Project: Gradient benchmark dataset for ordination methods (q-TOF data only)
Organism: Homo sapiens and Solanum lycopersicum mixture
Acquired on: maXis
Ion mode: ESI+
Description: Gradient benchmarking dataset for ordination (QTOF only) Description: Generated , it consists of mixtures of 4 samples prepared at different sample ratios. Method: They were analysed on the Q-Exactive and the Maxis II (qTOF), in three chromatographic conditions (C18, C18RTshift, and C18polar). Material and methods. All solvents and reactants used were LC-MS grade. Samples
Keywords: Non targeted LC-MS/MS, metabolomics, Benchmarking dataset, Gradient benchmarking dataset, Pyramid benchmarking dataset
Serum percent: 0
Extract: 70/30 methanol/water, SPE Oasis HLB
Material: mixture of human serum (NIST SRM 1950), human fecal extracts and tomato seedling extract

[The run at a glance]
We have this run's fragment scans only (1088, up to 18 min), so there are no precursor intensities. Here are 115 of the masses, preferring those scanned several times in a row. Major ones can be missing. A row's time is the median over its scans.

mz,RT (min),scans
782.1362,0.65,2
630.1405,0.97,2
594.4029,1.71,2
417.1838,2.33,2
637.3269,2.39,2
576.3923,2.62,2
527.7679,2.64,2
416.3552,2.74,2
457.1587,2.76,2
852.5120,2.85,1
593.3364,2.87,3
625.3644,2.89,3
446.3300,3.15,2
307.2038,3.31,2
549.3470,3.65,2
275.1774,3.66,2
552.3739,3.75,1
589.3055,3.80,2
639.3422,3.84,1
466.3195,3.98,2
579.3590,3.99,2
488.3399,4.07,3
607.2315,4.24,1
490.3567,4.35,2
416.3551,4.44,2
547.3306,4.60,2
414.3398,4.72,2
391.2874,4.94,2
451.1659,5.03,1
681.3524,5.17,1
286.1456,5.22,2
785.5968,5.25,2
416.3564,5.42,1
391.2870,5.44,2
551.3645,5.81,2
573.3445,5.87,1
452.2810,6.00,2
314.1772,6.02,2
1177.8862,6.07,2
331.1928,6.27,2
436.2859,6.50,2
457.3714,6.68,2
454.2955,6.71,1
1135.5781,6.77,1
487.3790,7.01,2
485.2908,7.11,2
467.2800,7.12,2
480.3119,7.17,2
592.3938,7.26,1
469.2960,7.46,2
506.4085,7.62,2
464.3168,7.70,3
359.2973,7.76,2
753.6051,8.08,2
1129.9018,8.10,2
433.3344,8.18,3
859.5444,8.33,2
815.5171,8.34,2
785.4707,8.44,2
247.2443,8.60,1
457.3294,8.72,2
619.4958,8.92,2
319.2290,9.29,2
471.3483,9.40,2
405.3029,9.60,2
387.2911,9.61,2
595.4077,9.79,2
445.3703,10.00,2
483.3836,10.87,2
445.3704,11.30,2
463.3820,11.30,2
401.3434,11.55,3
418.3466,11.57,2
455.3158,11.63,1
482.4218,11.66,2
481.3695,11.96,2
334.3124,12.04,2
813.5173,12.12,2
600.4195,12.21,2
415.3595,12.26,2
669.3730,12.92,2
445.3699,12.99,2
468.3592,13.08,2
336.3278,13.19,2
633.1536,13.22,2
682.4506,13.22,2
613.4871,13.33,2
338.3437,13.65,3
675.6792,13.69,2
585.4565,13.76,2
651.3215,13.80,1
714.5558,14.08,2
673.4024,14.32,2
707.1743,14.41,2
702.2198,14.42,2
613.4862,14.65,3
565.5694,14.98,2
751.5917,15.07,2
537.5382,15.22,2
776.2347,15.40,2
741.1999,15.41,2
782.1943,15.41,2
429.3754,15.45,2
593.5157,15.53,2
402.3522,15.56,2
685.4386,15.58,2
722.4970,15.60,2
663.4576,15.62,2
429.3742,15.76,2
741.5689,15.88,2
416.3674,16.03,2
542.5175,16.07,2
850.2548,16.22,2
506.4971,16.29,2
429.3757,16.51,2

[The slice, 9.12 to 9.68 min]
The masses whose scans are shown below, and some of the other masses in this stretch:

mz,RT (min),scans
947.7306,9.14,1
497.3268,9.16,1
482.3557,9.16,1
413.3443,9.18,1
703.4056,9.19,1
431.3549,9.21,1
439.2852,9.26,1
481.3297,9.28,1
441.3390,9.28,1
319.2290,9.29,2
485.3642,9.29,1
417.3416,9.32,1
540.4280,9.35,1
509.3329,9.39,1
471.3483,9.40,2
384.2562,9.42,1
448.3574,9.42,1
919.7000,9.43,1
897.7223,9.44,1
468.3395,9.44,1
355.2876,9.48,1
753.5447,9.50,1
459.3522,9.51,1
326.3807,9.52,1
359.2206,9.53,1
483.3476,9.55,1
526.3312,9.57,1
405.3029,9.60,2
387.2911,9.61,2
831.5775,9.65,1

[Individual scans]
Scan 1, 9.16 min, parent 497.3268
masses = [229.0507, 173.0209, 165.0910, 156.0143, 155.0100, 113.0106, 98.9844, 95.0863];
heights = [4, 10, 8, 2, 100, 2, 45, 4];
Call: C24H50O8P+; most likely C24H49O8P as [M+H]+. No structure assigned. Class: Glycerophospholipids.
Assigned peaks: 98.9844: H4O4P+; 155.0100: C3H8O5P+; 165.0910: C10H13O2+; 173.0209: C3H10O6P+

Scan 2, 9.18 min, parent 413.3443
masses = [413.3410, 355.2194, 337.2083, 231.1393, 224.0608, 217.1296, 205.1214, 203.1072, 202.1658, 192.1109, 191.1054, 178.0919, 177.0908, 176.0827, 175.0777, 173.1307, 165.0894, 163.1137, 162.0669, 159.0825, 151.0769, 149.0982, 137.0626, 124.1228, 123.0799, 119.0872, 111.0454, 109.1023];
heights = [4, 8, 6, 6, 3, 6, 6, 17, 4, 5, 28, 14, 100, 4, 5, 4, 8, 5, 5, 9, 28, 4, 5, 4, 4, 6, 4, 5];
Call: Ion formula probably C28H45O2+. This scan alone may not settle the call.
Possible structures for C28H44O2 [M+H]+ (probability): CC(C)=CCCC(C)CCCC(C)=CCCC1(C)CCc2cc(O)c(C)c(C)c2O1 0.16; CC(=CCCC1(C)CCc2c(C)c(O)cc(C)c2O1)CCC=C(C)CCCC(C)C 0.09; other 0.75
Assigned peaks: 123.0799: C8H11O+; 177.0908: C11H13O2+; 203.1072: C13H15O2+; 205.1214: C13H17O2+; 231.1393: C15H19O2+; 413.3410: C28H45O2+ (precursor)

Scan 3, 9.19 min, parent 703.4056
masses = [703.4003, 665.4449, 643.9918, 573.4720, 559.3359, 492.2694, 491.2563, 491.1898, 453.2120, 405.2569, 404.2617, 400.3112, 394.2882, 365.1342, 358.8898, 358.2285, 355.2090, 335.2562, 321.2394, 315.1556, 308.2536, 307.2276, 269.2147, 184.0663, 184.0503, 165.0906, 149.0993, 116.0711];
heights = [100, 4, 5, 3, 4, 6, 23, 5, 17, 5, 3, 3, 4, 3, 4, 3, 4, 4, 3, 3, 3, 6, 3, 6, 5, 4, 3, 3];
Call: Low-mass fragments fit 116.0711 C5H10NO2+. Formula: undetermined. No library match.

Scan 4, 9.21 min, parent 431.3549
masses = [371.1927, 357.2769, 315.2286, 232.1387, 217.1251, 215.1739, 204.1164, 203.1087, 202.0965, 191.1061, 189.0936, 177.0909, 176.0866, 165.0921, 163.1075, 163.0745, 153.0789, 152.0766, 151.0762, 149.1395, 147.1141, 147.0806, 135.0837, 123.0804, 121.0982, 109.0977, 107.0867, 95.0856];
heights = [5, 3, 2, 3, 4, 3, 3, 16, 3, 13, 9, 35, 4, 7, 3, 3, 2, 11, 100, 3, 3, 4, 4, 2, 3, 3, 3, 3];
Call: Ion formula probably C28H47O3+. This scan alone may not settle the call.
Assigned peaks: 151.0762: C9H11O2+; 177.0909: C11H13O2+; 191.1061: C12H15O2+

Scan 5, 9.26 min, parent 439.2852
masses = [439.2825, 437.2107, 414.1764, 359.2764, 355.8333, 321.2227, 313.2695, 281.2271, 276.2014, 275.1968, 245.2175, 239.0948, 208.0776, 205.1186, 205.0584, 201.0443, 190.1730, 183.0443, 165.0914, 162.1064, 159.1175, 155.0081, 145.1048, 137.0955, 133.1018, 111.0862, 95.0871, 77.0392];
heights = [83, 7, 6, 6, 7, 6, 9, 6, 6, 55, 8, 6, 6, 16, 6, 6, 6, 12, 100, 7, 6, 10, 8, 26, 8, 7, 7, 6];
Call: [M+H]+ of C21H43O7P; a weak lead is CCCCCCCCCCCCCCCC(=O)OCC(O)COP(=O)(O)OCC or something close to it. Class: Glycerophospholipids. This scan alone may not settle the call.
Assigned peaks: 77.0392: C6H5+; 133.1018: C10H13+; 137.0955: C9H13O+; 159.1175: C12H15+; 165.0914: C10H13O2+; 439.2825: C21H44O7P+ (precursor)

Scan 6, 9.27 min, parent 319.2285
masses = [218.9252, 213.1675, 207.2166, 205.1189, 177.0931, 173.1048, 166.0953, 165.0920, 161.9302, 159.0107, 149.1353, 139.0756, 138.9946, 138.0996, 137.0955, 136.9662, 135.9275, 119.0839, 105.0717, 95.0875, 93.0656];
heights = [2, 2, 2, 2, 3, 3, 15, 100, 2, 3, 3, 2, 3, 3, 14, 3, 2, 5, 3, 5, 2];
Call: Ion formula probably C20H31O3+. The call may need more than this one scan.
Assigned peaks: 137.0955: C9H13O+; 165.0920: C10H13O2+

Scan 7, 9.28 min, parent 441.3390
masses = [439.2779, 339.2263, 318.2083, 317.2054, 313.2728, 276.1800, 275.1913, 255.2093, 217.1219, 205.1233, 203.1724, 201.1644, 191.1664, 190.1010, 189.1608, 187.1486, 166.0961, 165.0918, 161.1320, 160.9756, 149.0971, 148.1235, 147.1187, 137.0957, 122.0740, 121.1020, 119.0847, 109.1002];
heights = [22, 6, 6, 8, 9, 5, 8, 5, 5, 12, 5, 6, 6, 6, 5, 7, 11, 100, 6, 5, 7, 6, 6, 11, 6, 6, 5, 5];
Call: C29H45O3+; most likely C29H44O3 as [M+H]+. No structure assigned. Class: Prenol lipids.
Possible structures for C29H44O3 [M+H]+ (probability): 13'-hydroxy-alpha-tocotrienol, CC(=CCCC(C)=CCCC(C)=CCCC1(C)CCc2c(C)c(O)c(C)c(C)c2O1)CO 0.22; other 0.78
Assigned peaks: 119.0847: C9H11+; 121.1020: C9H13+; 137.0957: C9H13O+; 149.0971: C10H13O+; 161.1320: C12H17+; 165.0918: C10H13O2+; 187.1486: C14H19+; 201.1644: C15H21+; 205.1233: C13H17O2+; 217.1219: C14H17O2+; 313.2728: C19H37O3+

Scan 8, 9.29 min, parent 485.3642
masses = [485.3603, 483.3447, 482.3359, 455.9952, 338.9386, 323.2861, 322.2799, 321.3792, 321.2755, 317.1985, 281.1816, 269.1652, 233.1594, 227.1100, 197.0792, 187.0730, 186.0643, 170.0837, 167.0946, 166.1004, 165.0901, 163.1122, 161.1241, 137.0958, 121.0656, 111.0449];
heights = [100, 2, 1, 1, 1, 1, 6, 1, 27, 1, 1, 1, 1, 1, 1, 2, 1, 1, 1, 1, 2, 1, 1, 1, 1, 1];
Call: Ion formula probably C29H50NaO4+. This ion alone may not settle the call.
Assigned peaks: 187.0730: C10H12NaO2+; 321.2755: C19H38NaO2+; 485.3603: C29H50NaO4+ (precursor)

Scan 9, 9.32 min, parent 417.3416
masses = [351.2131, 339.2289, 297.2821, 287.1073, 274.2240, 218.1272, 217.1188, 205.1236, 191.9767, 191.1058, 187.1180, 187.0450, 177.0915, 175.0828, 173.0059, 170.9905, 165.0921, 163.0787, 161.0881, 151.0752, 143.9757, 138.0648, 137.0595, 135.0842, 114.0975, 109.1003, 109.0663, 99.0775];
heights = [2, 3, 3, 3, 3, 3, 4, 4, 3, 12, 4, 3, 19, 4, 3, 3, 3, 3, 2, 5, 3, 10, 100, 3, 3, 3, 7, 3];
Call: C27H45O3+; most likely C27H44O3 as [M+H]+. No structure assigned. This scan alone may not settle the call.
Assigned peaks: 137.0595: C8H9O2+; 151.0752: C9H11O2+; 177.0915: C11H13O2+; 191.1058: C12H15O2+

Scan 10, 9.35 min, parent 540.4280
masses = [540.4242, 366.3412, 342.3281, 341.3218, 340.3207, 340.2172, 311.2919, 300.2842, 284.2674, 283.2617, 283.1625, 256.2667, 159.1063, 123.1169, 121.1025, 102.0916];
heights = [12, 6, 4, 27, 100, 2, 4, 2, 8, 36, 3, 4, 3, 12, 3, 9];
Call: Low-mass fragments fit 123.1169 C9H15+, 102.0916 C5H12NO+. Formula: undetermined. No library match.

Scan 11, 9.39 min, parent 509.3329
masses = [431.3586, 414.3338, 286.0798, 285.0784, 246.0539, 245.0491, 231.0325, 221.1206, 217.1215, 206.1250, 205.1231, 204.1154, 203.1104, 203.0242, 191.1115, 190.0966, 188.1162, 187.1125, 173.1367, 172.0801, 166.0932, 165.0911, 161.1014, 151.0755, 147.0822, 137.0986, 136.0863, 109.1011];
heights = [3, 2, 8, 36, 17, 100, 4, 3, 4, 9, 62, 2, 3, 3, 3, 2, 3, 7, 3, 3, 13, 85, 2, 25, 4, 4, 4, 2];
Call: C29H49O5S+; most likely C29H48O5S as [M+H]+. No structure assigned.
Possible structures for C29H48O5S [M+H]+ (probability): Cc1c(C)c2c(c(C)c1OS(=O)(=O)O)CCC(C)(C=CCC(C)CCCC(C)CCCC(C)C)O2 (in silico) 0.10; other 0.90
Assigned peaks: 151.0755: C9H11O2+; 165.0911: C10H13O2+; 187.1125: C13H15O+; 205.1231: C13H17O2+; 231.0325: C9H11O5S+; 245.0491: C10H13O5S+; 285.0784: C13H17O5S+

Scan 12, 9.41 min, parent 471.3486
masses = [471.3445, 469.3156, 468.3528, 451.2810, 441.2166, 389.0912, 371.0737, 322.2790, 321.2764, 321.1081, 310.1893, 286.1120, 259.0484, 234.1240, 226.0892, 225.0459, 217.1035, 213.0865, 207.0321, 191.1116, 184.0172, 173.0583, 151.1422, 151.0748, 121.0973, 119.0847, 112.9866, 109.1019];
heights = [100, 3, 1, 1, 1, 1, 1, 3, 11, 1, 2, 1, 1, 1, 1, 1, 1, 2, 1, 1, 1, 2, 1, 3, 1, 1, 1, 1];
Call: Ion formula probably C28H48NaO4+. This scan alone may not settle the call.
Assigned peaks: 109.1019: C8H13+; 112.9866: C4HO4+; 119.0847: C9H11+; 151.0748: C9H11O2+; 173.0583: C9H10NaO2+; 321.2764: C19H38NaO2+; 471.3445: C28H48NaO4+ (precursor)

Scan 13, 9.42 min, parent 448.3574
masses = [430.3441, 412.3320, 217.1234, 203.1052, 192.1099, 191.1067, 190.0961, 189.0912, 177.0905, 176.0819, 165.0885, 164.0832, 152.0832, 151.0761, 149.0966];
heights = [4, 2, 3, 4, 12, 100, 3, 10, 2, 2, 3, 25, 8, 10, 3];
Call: Low-mass fragments fit 151.0761 C9H11O2+. Tentative formulas, best first: C24H51NO4P+, score 0.49; C26H46N3O3+, score 0.26. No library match.

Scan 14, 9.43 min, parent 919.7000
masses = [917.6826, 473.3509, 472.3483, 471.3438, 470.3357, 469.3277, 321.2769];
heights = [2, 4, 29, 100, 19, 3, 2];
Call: Ion formula probably C56H96NaO8+.
Assigned peaks: 470.3357: C28H47NaO4+•; 471.3438: C28H48NaO4+

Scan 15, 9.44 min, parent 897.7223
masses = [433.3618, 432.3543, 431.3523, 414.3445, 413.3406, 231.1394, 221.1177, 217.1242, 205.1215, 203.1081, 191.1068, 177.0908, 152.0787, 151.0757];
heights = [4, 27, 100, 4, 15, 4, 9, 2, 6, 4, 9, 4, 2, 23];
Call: Ion formula probably C56H97O8+.
Assigned peaks: 151.0757: C9H11O2+; 177.0908: C11H13O2+; 191.1068: C12H15O2+; 205.1215: C13H17O2+; 221.1177: C13H17O3+; 413.3406: C28H45O2+; 431.3523: C28H47O3+

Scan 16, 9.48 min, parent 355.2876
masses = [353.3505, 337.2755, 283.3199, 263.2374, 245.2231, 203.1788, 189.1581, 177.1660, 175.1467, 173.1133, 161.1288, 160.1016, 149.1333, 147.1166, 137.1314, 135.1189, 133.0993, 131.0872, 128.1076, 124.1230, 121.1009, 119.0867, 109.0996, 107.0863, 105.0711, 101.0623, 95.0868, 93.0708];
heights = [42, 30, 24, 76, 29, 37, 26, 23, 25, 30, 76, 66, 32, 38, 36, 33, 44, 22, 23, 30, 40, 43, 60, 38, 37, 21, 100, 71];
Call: Composition C21H39O4+; not identified further. This scan alone may not settle the call. Some main peaks are unassigned, so the spectrum may be mixed.

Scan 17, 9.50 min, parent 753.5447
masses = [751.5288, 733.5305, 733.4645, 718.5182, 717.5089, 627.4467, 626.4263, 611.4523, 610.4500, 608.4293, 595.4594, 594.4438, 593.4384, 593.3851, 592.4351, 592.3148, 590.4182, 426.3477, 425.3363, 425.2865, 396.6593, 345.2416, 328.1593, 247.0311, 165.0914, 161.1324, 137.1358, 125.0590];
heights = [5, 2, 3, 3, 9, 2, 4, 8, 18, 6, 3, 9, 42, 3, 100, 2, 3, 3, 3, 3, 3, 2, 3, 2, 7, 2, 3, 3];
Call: Tentative formulas, best first: C38H78N2O10P+, score 0.17. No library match.

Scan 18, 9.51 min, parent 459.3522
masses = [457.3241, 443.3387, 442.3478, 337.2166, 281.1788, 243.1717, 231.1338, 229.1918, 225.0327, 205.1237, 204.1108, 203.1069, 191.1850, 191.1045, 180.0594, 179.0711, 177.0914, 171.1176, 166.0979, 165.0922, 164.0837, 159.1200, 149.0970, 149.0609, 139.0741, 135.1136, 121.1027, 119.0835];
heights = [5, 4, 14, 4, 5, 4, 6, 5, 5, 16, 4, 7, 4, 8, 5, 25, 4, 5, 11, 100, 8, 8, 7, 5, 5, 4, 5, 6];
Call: Ion formula probably C29H47O4+. This scan alone may not settle the call.

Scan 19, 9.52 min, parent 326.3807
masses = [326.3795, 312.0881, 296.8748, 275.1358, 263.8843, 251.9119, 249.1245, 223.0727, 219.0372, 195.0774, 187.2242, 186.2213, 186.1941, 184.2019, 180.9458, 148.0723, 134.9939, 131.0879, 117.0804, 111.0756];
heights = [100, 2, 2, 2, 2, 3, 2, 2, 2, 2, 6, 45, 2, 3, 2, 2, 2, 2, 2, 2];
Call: Likely Didecyl-dimethylammonium, CCCCCCCCCC[N+](C)(C)CCCCCCCCCC or a close isomer (C22H48N, [M]+). Class: Organonitrogen compounds.
Possible structures for C22H48N [M]+ (probability): Didecyl-dimethylammonium, CCCCCCCCCC[N+](C)(C)CCCCCCCCCC 0.33; other 0.67
Assigned peaks: 186.2213: C12H28N+; 326.3795: C22H48N+ (precursor)

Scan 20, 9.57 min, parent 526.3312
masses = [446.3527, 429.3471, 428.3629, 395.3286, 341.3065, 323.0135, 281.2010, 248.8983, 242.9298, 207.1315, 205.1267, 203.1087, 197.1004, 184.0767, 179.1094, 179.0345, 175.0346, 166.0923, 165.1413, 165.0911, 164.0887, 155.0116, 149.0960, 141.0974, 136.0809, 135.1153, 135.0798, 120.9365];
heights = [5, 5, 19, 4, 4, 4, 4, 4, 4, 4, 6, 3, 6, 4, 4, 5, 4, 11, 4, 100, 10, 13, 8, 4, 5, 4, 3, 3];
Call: Ion formula probably C30H44N3O5+.
Assigned peaks: 149.0960: C10H13O+; 165.0911: C10H13O2+; 179.0345: C9H7O4+

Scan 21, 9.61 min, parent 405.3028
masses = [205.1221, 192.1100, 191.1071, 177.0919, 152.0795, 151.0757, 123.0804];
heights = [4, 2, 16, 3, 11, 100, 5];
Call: Composition C25H41O4+; not identified further. Class: Prenol lipids.
Assigned peaks: 123.0804: C8H11O+; 151.0757: C9H11O2+; 191.1071: C12H15O2+

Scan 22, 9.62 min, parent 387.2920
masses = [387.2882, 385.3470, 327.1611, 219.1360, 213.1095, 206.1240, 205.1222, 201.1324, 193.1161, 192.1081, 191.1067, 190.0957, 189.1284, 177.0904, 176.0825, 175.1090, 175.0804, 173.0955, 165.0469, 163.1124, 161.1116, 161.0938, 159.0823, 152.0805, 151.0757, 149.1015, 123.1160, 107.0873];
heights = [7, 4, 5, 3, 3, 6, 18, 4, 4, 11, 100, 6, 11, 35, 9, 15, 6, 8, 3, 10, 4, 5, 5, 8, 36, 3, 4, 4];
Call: Ion formula probably C25H39O3+.
Possible structures (probability): 11'-Carboxy-gamma-chromanol, Cc1c(O)cc2c(c1C)OC(C)(CCCC(C)CCCC(C)CCC(=O)O)CC2 as [M+H-H2O]+ 0.11; CCCCCCCC=CCC1(C)CCc2c(C)c(OC(C)=O)c(C)c(C)c2O1 as [M+H]+ 0.10; CC(=O)C(C)CCCC(C)=CCCC1(C)CCc2c(C)c(O)c(C)c(C)c2O1 as [M+H]+ 0.06; other 0.73
Assigned peaks: 151.0757: C9H11O2+; 163.1124: C11H15O+; 173.0955: C12H13O+; 177.0904: C11H13O2+; 189.1284: C13H17O+; 191.1067: C12H15O2+; 205.1222: C13H17O2+; 387.2882: C25H39O3+ (precursor)

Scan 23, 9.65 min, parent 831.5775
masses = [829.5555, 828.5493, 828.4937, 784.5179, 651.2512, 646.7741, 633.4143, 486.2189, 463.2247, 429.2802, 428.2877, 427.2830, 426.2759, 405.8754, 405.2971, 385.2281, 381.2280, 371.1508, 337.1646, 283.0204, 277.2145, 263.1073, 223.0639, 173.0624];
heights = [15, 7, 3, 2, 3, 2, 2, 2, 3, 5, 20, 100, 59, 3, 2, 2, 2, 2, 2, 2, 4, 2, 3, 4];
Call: [2M+Na]+ of C25H40O4; a weak lead is 11'-Carboxy-gamma-chromanol, Cc1c(O)cc2c(c1C)OC(C)(CCCC(C)CCCC(C)CCC(=O)O)CC2 or something close to it. This ion alone may not settle the call.
Assigned peaks: 429.2802: C30H37O2+

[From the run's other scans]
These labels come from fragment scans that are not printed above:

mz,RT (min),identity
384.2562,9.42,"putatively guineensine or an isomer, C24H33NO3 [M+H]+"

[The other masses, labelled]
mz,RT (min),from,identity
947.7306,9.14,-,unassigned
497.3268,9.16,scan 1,probably C24H49O8P [M+H]+
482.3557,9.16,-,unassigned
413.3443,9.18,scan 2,tentatively C28H45O2+
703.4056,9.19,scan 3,unassigned
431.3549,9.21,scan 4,tentatively C28H47O3+
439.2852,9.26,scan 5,"tentatively CCCCCCCCCCCCCCCC(=O)OCC(O)COP(=O)(O)OCC or an isomer, C21H43O7P [M+H]+"
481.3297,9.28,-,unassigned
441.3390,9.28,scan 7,probably C29H44O3 [M+H]+
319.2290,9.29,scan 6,tentatively C20H31O3+
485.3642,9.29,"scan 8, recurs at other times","tentatively C29H50NaO4+ (perhaps background, or a peak's tail)"
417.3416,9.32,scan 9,probably C27H44O3 [M+H]+
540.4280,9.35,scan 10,unassigned
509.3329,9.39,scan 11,probably C29H48O5S [M+H]+
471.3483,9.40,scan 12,tentatively C28H48NaO4+
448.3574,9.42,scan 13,unassigned
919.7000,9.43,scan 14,tentatively C56H96NaO8+
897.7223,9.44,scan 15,tentatively C56H97O8+
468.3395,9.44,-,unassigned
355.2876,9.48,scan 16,probably C21H39O4+ (the spectrum may be mixed)
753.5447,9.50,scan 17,unassigned
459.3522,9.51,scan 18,tentatively C29H47O4+
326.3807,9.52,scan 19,"likely Didecyl-dimethylammonium or an isomer, C22H48N [M]+, usually a lab contaminant"
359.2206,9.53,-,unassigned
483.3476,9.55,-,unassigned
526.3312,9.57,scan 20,tentatively C30H44N3O5+
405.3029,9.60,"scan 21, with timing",probably [M+H]+ of the molecule that gives 831.5775 (tentatively 11'-Carboxy-gamma-chromanol or an isomer)
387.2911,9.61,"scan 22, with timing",probably [M+H-H2O]+ of the molecule that gives 831.5775 (tentatively 11'-Carboxy-gamma-chromanol or an isomer)
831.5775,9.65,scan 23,"tentatively 11'-Carboxy-gamma-chromanol or an isomer, C25H40O4 [2M+Na]+"

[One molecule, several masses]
- At 9.65 min, 3 masses probably come from one molecule, tentatively 11'-Carboxy-gamma-chromanol or an isomer (C25H40O4): 831.5775 [2M+Na]+, 405.3029 [M+H]+ and 387.2911 [M+H-H2O]+.